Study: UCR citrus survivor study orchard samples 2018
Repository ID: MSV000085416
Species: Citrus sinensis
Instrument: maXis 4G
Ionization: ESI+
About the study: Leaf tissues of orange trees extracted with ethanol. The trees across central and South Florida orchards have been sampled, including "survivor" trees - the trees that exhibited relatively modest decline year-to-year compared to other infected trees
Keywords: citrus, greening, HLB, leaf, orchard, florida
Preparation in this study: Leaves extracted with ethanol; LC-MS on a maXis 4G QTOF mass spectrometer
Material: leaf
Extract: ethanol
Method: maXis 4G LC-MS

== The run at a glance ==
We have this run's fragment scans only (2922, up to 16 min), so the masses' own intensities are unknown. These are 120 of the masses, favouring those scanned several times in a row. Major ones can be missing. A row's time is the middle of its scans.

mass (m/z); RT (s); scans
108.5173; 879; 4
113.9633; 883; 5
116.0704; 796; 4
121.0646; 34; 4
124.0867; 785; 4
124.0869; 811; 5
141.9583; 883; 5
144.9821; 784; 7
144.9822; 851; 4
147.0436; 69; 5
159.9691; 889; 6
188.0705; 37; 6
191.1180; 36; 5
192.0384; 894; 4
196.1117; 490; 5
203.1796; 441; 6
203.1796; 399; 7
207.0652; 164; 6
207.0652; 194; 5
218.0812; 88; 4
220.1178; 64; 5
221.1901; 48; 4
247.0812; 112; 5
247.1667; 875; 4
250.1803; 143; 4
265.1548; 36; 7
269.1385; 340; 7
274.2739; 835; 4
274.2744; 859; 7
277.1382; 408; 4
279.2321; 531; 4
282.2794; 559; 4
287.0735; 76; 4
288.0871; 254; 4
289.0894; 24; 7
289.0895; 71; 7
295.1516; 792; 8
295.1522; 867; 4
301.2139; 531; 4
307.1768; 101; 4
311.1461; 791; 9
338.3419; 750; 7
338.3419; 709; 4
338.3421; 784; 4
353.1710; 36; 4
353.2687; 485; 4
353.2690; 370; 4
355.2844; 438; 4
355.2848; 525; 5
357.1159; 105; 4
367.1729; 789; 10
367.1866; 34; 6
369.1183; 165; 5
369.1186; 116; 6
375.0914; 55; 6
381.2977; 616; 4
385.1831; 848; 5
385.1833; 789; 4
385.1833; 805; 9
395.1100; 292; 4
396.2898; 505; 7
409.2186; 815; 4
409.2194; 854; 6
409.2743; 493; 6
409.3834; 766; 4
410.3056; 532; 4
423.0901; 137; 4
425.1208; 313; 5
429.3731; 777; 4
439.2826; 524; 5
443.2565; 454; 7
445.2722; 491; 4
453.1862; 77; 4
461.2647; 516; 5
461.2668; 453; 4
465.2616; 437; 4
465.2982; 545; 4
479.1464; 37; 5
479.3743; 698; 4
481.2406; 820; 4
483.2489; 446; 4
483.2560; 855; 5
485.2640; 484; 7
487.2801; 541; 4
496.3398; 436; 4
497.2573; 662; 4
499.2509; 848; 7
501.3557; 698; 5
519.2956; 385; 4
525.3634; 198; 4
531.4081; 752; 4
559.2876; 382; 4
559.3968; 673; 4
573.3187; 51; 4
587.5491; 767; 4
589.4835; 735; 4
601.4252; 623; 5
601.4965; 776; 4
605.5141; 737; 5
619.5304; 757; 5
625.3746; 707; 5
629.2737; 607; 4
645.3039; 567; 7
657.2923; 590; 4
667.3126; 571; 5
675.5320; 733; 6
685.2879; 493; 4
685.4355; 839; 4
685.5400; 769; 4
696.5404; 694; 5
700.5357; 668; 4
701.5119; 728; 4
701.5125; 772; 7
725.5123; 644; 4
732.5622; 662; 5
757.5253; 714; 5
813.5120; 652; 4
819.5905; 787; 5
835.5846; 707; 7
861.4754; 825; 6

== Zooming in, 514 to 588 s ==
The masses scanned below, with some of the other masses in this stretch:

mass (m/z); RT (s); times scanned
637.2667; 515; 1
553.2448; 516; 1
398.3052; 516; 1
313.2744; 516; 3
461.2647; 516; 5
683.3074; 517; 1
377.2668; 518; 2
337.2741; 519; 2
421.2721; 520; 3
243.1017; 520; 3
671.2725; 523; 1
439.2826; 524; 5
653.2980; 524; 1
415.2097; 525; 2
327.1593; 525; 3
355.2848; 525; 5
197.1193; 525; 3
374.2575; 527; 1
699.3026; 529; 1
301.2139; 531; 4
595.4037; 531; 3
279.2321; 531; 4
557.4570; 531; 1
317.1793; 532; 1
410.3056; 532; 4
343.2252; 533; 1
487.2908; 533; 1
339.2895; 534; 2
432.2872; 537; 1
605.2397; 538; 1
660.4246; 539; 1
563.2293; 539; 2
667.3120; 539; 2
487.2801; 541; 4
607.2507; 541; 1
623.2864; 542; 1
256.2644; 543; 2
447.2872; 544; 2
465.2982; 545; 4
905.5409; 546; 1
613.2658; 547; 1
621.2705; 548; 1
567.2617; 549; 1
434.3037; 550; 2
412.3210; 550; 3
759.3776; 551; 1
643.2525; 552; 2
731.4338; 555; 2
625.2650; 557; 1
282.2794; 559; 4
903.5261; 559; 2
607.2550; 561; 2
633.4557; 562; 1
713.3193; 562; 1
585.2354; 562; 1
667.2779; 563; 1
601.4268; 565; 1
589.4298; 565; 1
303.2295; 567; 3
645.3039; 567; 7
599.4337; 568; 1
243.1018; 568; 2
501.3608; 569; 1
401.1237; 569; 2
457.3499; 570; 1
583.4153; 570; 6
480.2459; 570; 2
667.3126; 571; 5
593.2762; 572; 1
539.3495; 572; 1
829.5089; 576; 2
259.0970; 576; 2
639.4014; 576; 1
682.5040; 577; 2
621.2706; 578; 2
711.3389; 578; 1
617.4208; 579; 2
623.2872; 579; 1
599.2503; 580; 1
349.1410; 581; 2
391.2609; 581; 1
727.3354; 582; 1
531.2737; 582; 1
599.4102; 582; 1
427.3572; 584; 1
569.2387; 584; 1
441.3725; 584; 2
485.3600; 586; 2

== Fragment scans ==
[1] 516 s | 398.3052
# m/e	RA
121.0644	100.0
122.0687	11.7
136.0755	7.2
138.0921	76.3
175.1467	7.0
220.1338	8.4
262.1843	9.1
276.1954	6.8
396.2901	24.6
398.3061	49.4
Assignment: Likely formula C26H39NO2 ([M+H]+, ion C26H40NO2+). A better scan would help confirm this. (p = 0.75).
Annotated peaks: 121.0644 C8H9O+; 136.0755 C8H10NO+; 138.0921 C8H12NO+; 220.1338 C13H18NO2+ loss of C13H22; 276.1954 C17H26NO2+ loss of C9H14; 398.3061 C26H40NO2+ precursor

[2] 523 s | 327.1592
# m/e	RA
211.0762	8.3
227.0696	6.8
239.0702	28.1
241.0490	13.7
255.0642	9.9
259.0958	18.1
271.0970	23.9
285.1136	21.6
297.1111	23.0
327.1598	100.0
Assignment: Composition C20H23O4+; not identified further. (p = 1.00).
Annotated peaks: 227.0696 C14H11O3+ loss of C6H12O; 239.0702 C15H11O3+ loss of C5H12O; 241.0490 C14H9O4+ loss of C6H14; 255.0642 C15H11O4+ loss of C5H12; 259.0958 C15H15O4+ loss of C5H8; 271.0970 C16H15O4+ loss of C4H8; 297.1111 C18H17O4+ loss of C2H6

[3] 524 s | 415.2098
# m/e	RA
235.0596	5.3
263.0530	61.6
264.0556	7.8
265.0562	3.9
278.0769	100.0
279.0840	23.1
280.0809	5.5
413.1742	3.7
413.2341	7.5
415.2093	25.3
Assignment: Likely formula C22H32O6 ([M+Na]+, ion C22H32NaO6+). (p = 0.94).
Annotated peaks: 235.0596 C12H11O5+ loss of C10H21NaO; 263.0530 C11H12NaO6+ loss of C11H20; 278.0769 C12H15NaO6+•; 279.0840 C12H16NaO6+ loss of C10H16; 415.2093 C22H32NaO6+ precursor

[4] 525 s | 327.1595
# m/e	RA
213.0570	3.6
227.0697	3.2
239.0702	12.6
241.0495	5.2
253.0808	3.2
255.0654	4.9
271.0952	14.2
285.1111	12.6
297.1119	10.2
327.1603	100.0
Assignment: Likely formula C20H22O4 ([M+H]+, ion C20H23O4+). (p = 0.97).
Annotated peaks: 227.0697 C14H11O3+ loss of C6H12O; 239.0702 C15H11O3+ loss of C5H12O; 241.0495 C14H9O4+ loss of C6H14; 255.0654 C15H11O4+ loss of C5H12; 271.0952 C16H15O4+ loss of C4H8; 285.1111 C17H17O4+ loss of C3H6; 297.1119 C18H17O4+ loss of C2H6
Ranked candidates for C20H22O4 [M+H]+: Dentatin, C=CC(C)(C)c1c2c(c(OC)c3ccc(=O)oc13)C=CC(C)(C)O2 (29%); C=CC(C)(C)c1c(OC)c2c(c3ccc(=O)oc13)OC(C)(C)C=C2 (17%); other (54%)

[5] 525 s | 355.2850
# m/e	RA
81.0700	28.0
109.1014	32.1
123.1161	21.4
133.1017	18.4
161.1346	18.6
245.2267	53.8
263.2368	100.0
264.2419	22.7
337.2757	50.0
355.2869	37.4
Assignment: Likely formula C21H38O4 ([M+H]+, ion C21H39O4+). (p = 0.94).
Annotated peaks: 81.0700 C6H9+; 109.1014 C8H13+; 123.1161 C9H15+; 133.1017 C10H13+; 245.2267 C18H29+; 263.2368 C18H31O+ loss of C3H8O3

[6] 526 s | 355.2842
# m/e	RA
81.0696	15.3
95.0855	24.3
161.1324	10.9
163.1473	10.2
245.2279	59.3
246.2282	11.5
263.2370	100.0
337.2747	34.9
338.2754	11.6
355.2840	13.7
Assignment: Lipid MG 18:2 (C21H38O4, [M+H]+), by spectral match.
Annotated peaks: 81.0696 C6H9+; 95.0855 C7H11+; 161.1324 C12H17+; 163.1473 C12H19+ loss of C9H20O4; 263.2370 C18H31O+ loss of C3H8O3; 337.2747 C21H37O3+ loss of H2O; 355.2840 C21H39O4+ precursor

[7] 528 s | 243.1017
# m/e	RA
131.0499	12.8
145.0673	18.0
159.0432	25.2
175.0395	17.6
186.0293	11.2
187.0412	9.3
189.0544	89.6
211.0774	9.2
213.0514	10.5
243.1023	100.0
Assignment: Composition C15H15O3+; not identified further. (p = 1.00).
Annotated peaks: 131.0499 C9H7O+ loss of C6H8O2; 159.0432 C10H7O2+ loss of C5H8O; 175.0395 C10H7O3+ loss of C5H8; 189.0544 C11H9O3+ loss of C4H6; 243.1023 C15H15O3+ precursor

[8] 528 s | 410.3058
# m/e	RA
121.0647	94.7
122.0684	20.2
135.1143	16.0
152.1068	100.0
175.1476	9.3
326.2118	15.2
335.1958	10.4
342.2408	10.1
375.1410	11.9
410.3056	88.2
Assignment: Composition C27H40NO2+; not identified further. (p = 0.98).
Annotated peaks: 121.0647 C8H9O+; 152.1068 C9H14NO+; 175.1476 C13H19+; 326.2118 C21H28NO2+ loss of C6H12; 410.3056 C27H40NO2+ precursor

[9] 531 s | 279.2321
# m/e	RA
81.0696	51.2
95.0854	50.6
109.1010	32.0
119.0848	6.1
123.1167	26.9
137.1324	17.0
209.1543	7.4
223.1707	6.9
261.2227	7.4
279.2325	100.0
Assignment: Probably FA 18:3, C18H30O2, as [M+H]+. (p = 0.82).
Annotated peaks: 81.0696 C6H9+ loss of C12H22O2; 95.0854 C7H11+ loss of C11H20O2; 109.1010 C8H13+ loss of C10H18O2; 119.0848 C9H11+ loss of C9H20O2; 123.1167 C9H15+ loss of C9H16O2; 137.1324 C10H17+ loss of C8H14O2; 209.1543 C13H21O2+ loss of C5H10; 279.2325 C18H31O2+ precursor

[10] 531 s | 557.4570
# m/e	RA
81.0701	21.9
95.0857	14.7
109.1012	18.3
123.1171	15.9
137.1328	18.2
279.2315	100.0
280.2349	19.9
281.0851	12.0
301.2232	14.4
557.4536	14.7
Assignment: Comes out with scan 9, and the two masses fit one molecule, C18H30O2, as [M+H]+ there and [2M+H]+ here. The ion is then C36H61O4+.
Annotated peaks: 81.0701 C6H9+; 95.0857 C7H11+; 109.1012 C8H13+; 123.1171 C9H15+; 137.1328 C10H17+; 279.2315 C18H31O2+; 557.4536 C36H61O4+ precursor

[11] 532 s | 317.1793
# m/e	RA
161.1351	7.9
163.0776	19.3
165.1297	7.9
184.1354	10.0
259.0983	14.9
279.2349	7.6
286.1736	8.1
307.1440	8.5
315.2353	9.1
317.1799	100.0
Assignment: No confident formula. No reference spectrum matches.

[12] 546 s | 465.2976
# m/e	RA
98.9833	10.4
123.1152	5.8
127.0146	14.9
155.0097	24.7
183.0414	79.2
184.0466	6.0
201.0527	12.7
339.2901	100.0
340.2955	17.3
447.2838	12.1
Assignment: Likely formula C23H45O7P ([M+H]+, ion C23H46O7P+). (p = 0.95). Class: Glycerophospholipids.
Annotated peaks: 98.9833 H4O4P+; 127.0146 C2H8O4P+; 155.0097 C3H8O5P+; 183.0414 C5H12O5P+; 201.0527 C5H14O6P+; 339.2901 C21H39O3+ loss of C2H7O4P
Ranked candidates for C23H45O7P [M+H]+: CCCCCCCCC=CCCCCCCCC(=O)OCC(O)COP(=O)(O)OCC (48%); CCCCCCCCC=CCCCCCCCC(=O)OCC(O)COP(=O)(OC)OC (19%); other (33%)

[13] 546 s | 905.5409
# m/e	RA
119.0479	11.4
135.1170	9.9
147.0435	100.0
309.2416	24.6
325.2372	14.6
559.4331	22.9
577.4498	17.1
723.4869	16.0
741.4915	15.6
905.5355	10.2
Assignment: Ion formula probably C53H77O12+. (p = 0.51).
Annotated peaks: 135.1170 C10H15+; 147.0435 C9H7O2+; 309.2416 C19H33O3+; 325.2372 C19H33O4+; 559.4331 C35H59O5+; 741.4915 C44H69O9+ loss of C9H8O3; 905.5355 C53H77O12+ precursor

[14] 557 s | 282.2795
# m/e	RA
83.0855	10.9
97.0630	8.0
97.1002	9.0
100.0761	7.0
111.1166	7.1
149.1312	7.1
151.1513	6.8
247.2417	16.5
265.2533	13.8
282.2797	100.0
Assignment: Likely formula C18H35NO ([M+H]+, ion C18H36NO+). (p = 0.79).
Annotated peaks: 83.0855 C6H11+ loss of C12H25NO; 97.1002 C7H13+ loss of C11H23NO; 100.0761 C5H10NO+ loss of C13H26; 111.1166 C8H15+ loss of C10H21NO; 247.2417 C18H31+ loss of H2O + NH3; 265.2533 C18H33O+ loss of NH3; 282.2797 C18H36NO+ precursor

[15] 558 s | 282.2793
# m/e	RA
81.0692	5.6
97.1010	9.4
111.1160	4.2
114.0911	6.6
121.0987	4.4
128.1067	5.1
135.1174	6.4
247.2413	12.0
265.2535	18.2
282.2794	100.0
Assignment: Likely formula C18H35NO ([M+H]+, ion C18H36NO+). (p = 0.87). Class: Fatty Acyls.
Annotated peaks: 81.0692 C6H9+; 97.1010 C7H13+ loss of C11H23NO; 111.1160 C8H15+ loss of C10H21NO; 114.0911 C6H12NO+ loss of C12H24; 128.1067 C7H14NO+ loss of C11H22; 135.1174 C10H15+; 247.2413 C18H31+ loss of H2O + NH3; 265.2535 C18H33O+ loss of NH3; 282.2794 C18H36NO+ precursor

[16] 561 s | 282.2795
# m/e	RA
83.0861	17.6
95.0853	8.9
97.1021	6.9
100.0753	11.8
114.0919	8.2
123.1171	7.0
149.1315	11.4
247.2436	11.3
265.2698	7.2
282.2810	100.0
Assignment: By mass alone: 123.1171 C9H15+, 114.0919 C6H12NO+, 95.0853 C7H11+, 83.0861 C6H11+. No confident formula. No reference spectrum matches.

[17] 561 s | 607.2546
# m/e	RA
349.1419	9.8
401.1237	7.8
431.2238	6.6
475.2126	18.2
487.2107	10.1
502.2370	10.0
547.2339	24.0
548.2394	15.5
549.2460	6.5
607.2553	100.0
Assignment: Ion formula probably C35H35N4O6+. A better scan would help confirm this. (p = 0.81).
Annotated peaks: 401.1237 C22H17N4O4+; 431.2238 C29H27N4+ loss of C6H8O6; 475.2126 C30H27N4O2+ loss of C5H8O4; 502.2370 C34H32NO3+ loss of CH3N3O3; 547.2339 C33H31N4O4+ loss of C2H4O2; 548.2394 C33H32N4O4+•; 607.2553 C35H35N4O6+ precursor
Ranked candidates for C35H34N4O6 [M+H]+: C=Cc1c(C)c2cc3nc(cc4[nH]c(cc5nc(cc1[nH]2)C(C)=C5CCC(=O)O)c(C)c4C=CC(=O)O)C(CCC(=O)O)=C3C (8%); C=CC1=C(C)c2cc3[nH]c(cc4nc(cc5[nH]c(cc1n2)c(C)c5CCC(=O)O)C(C)=C4C=CC(=O)O)c(CCC(=O)O)c3C (7%); other (85%)

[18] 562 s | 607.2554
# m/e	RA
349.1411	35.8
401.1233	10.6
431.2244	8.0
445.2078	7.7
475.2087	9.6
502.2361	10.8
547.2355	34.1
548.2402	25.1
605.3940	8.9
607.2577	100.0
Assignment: Ion formula probably C35H35N4O6+. A better scan would help confirm this. (p = 0.81).
Annotated peaks: 349.1411 C20H19N3O3+•; 401.1233 C22H17N4O4+; 475.2087 C27H29N3O5+•; 548.2402 C33H32N4O4+•; 607.2577 C35H35N4O6+ precursor
Ranked candidates for C35H34N4O6 [M+H]+: C=Cc1c(C)c2cc3nc(cc4[nH]c(cc5nc(cc1[nH]2)C(C)=C5CCC(=O)O)c(C)c4C=CC(=O)O)C(CCC(=O)O)=C3C (8%); C=CC1=C(C)c2cc3[nH]c(cc4nc(cc5[nH]c(cc1n2)c(C)c5CCC(=O)O)C(C)=C4C=CC(=O)O)c(CCC(=O)O)c3C (7%); other (85%)

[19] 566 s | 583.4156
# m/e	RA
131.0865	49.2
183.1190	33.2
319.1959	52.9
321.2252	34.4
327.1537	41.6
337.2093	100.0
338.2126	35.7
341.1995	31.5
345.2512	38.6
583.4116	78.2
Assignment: Ion formula probably C40H55O3+. A better scan would help confirm this. Some main peaks are unassigned, so the spectrum may be mixed.

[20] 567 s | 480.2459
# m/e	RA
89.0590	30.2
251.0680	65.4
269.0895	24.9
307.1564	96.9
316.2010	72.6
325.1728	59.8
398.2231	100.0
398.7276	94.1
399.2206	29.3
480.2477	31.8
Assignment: By mass alone: 89.0590 C4H9O2+. No confident formula. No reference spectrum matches.

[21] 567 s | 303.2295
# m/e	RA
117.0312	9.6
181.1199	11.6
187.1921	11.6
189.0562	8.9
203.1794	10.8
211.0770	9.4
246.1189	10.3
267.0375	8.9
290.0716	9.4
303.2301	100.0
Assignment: Ion formula probably C18H32NaO2+.

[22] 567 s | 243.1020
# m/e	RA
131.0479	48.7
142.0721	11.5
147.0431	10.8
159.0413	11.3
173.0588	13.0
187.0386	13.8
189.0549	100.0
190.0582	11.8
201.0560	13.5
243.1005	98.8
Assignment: Composition C15H15O3+; not identified further. A better scan would help confirm this. (p = 0.98).
Annotated peaks: 147.0431 C9H7O2+ loss of C6H8O; 173.0588 C11H9O2+ loss of C4H6O; 187.0386 C11H7O3+ loss of C4H8; 189.0549 C11H9O3+ loss of C4H6; 243.1005 C15H15O3+ precursor
Ranked candidates: Meranzin, COc1ccc2ccc(=O)oc2c1CC(O)C(C)(C)O as [M+H-2H2O]+ (9%); Micromarin F, COc1ccc2ccc(=O)oc2c1CC=C(C)CO as [M+H-H2O]+ (8%); Auraptenol, C=C(C)C(O)Cc1c(OC)ccc2ccc(=O)oc12 as [M+H-H2O]+ (6%); 8-(2,3-dihydroxypentyl)-7-methoxychromen-2-one, CCC(O)C(O)Cc1c(OC)ccc2ccc(=O)oc12 as [M+H-2H2O]+ (4%); other (73%)

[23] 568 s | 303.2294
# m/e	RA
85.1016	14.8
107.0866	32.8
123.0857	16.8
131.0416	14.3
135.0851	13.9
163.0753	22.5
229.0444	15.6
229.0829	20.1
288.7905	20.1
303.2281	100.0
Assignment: Composition C18H32NaO2+; not identified further. This ion alone may not settle the call. Some main peaks are unassigned, so the spectrum may be mixed.

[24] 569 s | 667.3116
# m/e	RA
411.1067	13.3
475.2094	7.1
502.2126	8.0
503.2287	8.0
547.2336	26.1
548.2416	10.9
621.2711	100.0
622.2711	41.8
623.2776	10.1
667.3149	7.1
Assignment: Ion formula probably C38H43N4O7+. (p = 0.51).
Annotated peaks: 502.2126 C32H28N3O3+ loss of C6H15NO4; 503.2287 C28H31N4O5+ loss of C10H12O2; 547.2336 C33H31N4O4+ loss of C5H12O3; 548.2416 C35H34NO5+ loss of C3H9N3O2; 621.2711 C36H37N4O6+ loss of C2H6O; 667.3149 C38H43N4O7+ precursor

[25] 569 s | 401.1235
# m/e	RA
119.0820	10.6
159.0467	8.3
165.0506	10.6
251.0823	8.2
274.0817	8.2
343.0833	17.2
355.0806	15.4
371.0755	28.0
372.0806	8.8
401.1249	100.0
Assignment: Neutral losses: C2H6O to 355.0806. No confident formula. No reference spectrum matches.

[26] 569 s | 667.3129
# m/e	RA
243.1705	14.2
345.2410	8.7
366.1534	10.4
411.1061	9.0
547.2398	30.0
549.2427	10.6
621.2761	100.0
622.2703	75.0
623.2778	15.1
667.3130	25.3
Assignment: Ion formula probably C38H43N4O7+.

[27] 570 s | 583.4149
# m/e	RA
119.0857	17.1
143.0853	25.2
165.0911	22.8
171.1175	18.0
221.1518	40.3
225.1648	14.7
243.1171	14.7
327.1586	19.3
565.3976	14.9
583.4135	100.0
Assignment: Ion formula probably C40H55O3+.

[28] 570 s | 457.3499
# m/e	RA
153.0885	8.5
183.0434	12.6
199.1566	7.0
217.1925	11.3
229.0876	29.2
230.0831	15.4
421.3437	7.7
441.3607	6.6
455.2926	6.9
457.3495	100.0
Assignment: Composition C24H50NaO6+; not identified further. This ion alone may not settle the call.

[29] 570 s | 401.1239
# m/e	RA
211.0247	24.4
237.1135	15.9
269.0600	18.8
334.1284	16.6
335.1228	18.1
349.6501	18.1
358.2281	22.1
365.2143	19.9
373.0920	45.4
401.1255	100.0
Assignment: Neutral losses: C2H4 to 373.0920. No confident formula. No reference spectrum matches.

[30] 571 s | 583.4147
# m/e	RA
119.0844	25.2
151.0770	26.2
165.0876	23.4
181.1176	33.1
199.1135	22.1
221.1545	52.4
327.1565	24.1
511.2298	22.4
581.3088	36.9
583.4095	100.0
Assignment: No confident formula. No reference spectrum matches.

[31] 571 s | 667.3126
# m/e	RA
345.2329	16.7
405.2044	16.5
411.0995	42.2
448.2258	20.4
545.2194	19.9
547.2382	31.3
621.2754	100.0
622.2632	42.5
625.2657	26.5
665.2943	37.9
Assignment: Ion formula probably C38H43N4O7+. (p = 0.59).
Annotated peaks: 345.2329 C24H29N2+; 448.2258 C31H30NO2+; 545.2194 C35H31NO5+•; 625.2657 C35H37N4O7+ loss of C3H6
Ranked candidates for C38H42N4O7 [M+H]+: CCOC(=O)CC(O)=c1c(C)c2[nH]c1=CC1=NC(=CC3=NC(=CC4=NC(=C2)C(C)=C4CCC(=O)OC)C(CCC(=O)OC)=C3C)C(C)=C1C (18%); COC(=O)CCC1=C(C)C2=NC1=CC1=NC(=Cc3[nH]c(c(=C(C)O)c3C)=CC3=NC(=C2)C(CCC(=O)OC)=C3C)C(C)=C1CCC(=O)OC (7%); COC(=O)CCC1=C(C)C2=NC1=Cc1[nH]c(c(=C(C)O)c1C)=CC1=NC(=CC3=NC(=C2)C(C)=C3CCC(=O)OC)C(CCC(=O)OC)=C1C (3%); other (72%)

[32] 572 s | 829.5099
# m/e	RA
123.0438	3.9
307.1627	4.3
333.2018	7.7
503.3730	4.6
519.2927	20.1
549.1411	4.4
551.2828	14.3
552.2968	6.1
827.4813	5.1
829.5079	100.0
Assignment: By mass alone: 123.0438 C7H7O2+. No confident formula. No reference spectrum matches.

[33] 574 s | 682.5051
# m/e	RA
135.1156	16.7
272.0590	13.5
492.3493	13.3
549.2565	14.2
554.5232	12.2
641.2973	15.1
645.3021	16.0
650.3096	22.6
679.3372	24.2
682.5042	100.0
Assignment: Ion formula probably C42H68NO6+. A better scan would help confirm this.

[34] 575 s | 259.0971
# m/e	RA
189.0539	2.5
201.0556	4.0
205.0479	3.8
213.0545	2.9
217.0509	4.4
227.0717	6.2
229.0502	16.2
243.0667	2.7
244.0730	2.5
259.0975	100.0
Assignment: Composition C15H15O4+; not identified further. A better scan would help confirm this. (p = 0.96).
Annotated peaks: 189.0539 C11H9O3+ loss of C4H6O; 213.0545 C13H9O3+ loss of C2H6O; 229.0502 C13H9O4+ loss of C2H6; 244.0730 C14H12O4+•; 259.0975 C15H15O4+ precursor

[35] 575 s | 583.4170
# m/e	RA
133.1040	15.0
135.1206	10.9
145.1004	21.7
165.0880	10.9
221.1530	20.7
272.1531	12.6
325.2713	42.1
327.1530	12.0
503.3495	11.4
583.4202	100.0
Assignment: No confident formula. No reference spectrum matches.

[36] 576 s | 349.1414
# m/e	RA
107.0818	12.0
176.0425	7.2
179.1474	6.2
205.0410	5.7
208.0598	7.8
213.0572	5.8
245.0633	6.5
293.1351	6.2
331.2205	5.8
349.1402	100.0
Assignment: Ion formula probably C20H22NaO4+. A better scan would help confirm this.

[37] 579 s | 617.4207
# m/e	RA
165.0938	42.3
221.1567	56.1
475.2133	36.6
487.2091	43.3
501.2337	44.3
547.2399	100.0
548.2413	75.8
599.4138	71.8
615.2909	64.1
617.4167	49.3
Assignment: Ion formula probably C40H57O5+. Some main peaks are unassigned, so the spectrum may be mixed.

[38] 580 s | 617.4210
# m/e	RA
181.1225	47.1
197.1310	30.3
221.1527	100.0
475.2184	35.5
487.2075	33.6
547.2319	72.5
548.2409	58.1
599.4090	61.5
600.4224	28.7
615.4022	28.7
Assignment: Ion formula probably C40H57O5+. Some main peaks are unassigned, so the spectrum may be mixed.

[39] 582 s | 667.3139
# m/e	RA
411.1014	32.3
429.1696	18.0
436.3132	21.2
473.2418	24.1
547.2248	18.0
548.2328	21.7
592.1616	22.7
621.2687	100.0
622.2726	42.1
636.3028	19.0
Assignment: Ion formula probably C38H43N4O7+. A better scan would help confirm this. (p = 0.70).
Annotated peaks: 436.3132 C33H40+•; 473.2418 C29H33N2O4+ loss of C9H10N2O3; 548.2328 C37H30N3O2+; 621.2687 C36H37N4O6+ loss of C2H6O
Ranked candidates for C38H42N4O7 [M+H]+: CCOC(=O)CC(O)=c1c(C)c2[nH]c1=CC1=NC(=CC3=NC(=CC4=NC(=C2)C(C)=C4CCC(=O)OC)C(CCC(=O)OC)=C3C)C(C)=C1C (10%); COC(=O)CCC1=C(C)C2=NC1=CC1=NC(=Cc3[nH]c(c(=C(C)O)c3C)=CC3=NC(=C2)C(CCC(=O)OC)=C3C)C(C)=C1CCC(=O)OC (7%); other (83%)

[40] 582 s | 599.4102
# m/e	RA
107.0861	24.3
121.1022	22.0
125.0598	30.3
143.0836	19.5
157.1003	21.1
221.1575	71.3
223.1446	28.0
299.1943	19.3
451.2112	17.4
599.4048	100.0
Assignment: By mass alone: 125.0598 C7H9O2+, 107.0861 C8H11+. No confident formula. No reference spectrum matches.

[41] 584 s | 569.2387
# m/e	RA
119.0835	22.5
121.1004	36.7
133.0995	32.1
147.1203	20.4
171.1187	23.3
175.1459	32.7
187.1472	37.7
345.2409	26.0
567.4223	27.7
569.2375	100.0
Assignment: By mass alone: 121.1004 C9H13+. No confident formula. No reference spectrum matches.

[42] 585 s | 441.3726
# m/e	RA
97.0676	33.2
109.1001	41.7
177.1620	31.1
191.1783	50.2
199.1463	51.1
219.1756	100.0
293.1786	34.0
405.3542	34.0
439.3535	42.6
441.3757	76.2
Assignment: No confident formula. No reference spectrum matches.

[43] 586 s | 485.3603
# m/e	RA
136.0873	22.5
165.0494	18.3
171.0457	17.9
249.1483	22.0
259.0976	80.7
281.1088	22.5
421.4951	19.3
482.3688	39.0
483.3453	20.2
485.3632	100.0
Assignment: No confident formula. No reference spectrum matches.

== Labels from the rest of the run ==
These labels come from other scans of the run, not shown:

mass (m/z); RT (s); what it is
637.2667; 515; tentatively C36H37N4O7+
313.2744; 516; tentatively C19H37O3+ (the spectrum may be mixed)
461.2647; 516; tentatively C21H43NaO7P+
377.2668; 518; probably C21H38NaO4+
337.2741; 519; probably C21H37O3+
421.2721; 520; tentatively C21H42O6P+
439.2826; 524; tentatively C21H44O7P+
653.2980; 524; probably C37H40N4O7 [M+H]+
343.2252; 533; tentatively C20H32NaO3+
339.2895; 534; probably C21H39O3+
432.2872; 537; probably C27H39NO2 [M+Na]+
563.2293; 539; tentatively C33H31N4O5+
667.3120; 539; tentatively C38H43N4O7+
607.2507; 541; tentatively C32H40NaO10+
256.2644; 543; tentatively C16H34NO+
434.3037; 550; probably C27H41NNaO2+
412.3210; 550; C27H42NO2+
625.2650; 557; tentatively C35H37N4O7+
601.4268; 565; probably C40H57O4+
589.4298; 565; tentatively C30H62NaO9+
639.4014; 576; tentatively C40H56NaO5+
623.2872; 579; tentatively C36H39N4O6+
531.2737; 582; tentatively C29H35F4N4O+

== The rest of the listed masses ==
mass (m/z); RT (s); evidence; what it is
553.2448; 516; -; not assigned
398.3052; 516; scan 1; probably C26H39NO2 [M+H]+
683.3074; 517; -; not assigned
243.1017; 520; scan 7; C15H15O3+
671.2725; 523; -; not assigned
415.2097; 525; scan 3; probably C22H32O6 [M+Na]+
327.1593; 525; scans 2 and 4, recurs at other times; probably C20H22O4 [M+H]+ (perhaps background, or a peak's tail)
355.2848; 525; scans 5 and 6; putatively MG 18:2, C21H38O4 [M+H]+
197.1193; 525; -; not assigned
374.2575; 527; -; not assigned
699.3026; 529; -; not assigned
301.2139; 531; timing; probably [M+Na]+ of the molecule that gives 279.2321 (likely FA 18:3)
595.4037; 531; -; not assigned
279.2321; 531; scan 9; likely FA 18:3, C18H30O2 [M+H]+
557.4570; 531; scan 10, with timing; probably [2M+H]+ of the molecule that gives 279.2321 (likely FA 18:3)
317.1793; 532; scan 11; not assigned
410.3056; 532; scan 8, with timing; probably [M+H]+ of the molecule that gives 432.2872 (C27H39NO2)
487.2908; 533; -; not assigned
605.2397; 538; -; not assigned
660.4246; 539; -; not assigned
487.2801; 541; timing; probably [M+Na]+ of the molecule that gives 465.2982 (C23H45O7P)
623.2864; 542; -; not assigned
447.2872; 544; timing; probably [M+H-H2O]+ of the molecule that gives 465.2982 (C23H45O7P)
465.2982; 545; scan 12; probably C23H45O7P [M+H]+
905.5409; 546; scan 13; tentatively C53H77O12+
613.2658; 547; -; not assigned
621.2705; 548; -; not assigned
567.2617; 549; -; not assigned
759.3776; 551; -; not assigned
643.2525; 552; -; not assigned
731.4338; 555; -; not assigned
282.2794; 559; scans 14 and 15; probably C18H35NO [M+H]+
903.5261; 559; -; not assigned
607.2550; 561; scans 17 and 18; tentatively C35H35N4O6+
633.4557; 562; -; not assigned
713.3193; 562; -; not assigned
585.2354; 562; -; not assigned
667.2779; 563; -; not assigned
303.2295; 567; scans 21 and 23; tentatively C18H32NaO2+
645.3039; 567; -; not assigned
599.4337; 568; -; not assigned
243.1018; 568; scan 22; probably C15H15O3+
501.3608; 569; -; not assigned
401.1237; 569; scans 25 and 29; not assigned
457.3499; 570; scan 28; probably C24H50NaO6+
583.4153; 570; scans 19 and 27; tentatively C40H55O3+ (the spectrum may be mixed)
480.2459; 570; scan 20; not assigned
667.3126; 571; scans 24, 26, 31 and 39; tentatively C38H43N4O7+
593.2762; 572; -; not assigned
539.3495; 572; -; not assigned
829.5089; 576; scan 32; not assigned
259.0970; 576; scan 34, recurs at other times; probably C15H15O4+ (perhaps background, or a peak's tail)
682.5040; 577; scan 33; tentatively C42H68NO6+
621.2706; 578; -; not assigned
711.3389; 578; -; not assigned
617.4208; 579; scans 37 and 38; tentatively C40H57O5+ (the spectrum may be mixed)
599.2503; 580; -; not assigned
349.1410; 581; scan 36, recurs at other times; tentatively C20H22NaO4+ (perhaps background, or a peak's tail)
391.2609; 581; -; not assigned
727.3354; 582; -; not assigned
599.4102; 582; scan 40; not assigned
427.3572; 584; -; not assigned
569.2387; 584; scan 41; not assigned
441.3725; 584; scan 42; not assigned
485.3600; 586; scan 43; not assigned

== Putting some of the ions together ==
- At 531 s, 3 masses probably come from one molecule, likely FA 18:3 (C18H30O2): 279.2321 [M+H]+, 301.2139 [M+Na]+ and 557.4570 [2M+H]+.
- At 537 s, 2 masses probably come from one molecule, C27H39NO2: 432.2872 [M+Na]+ and 410.3056 [M+H]+.
- At 545 s, 3 masses probably come from one molecule, C23H45O7P: 465.2982 [M+H]+, 487.2801 [M+Na]+ and 447.2872 [M+H-H2O]+.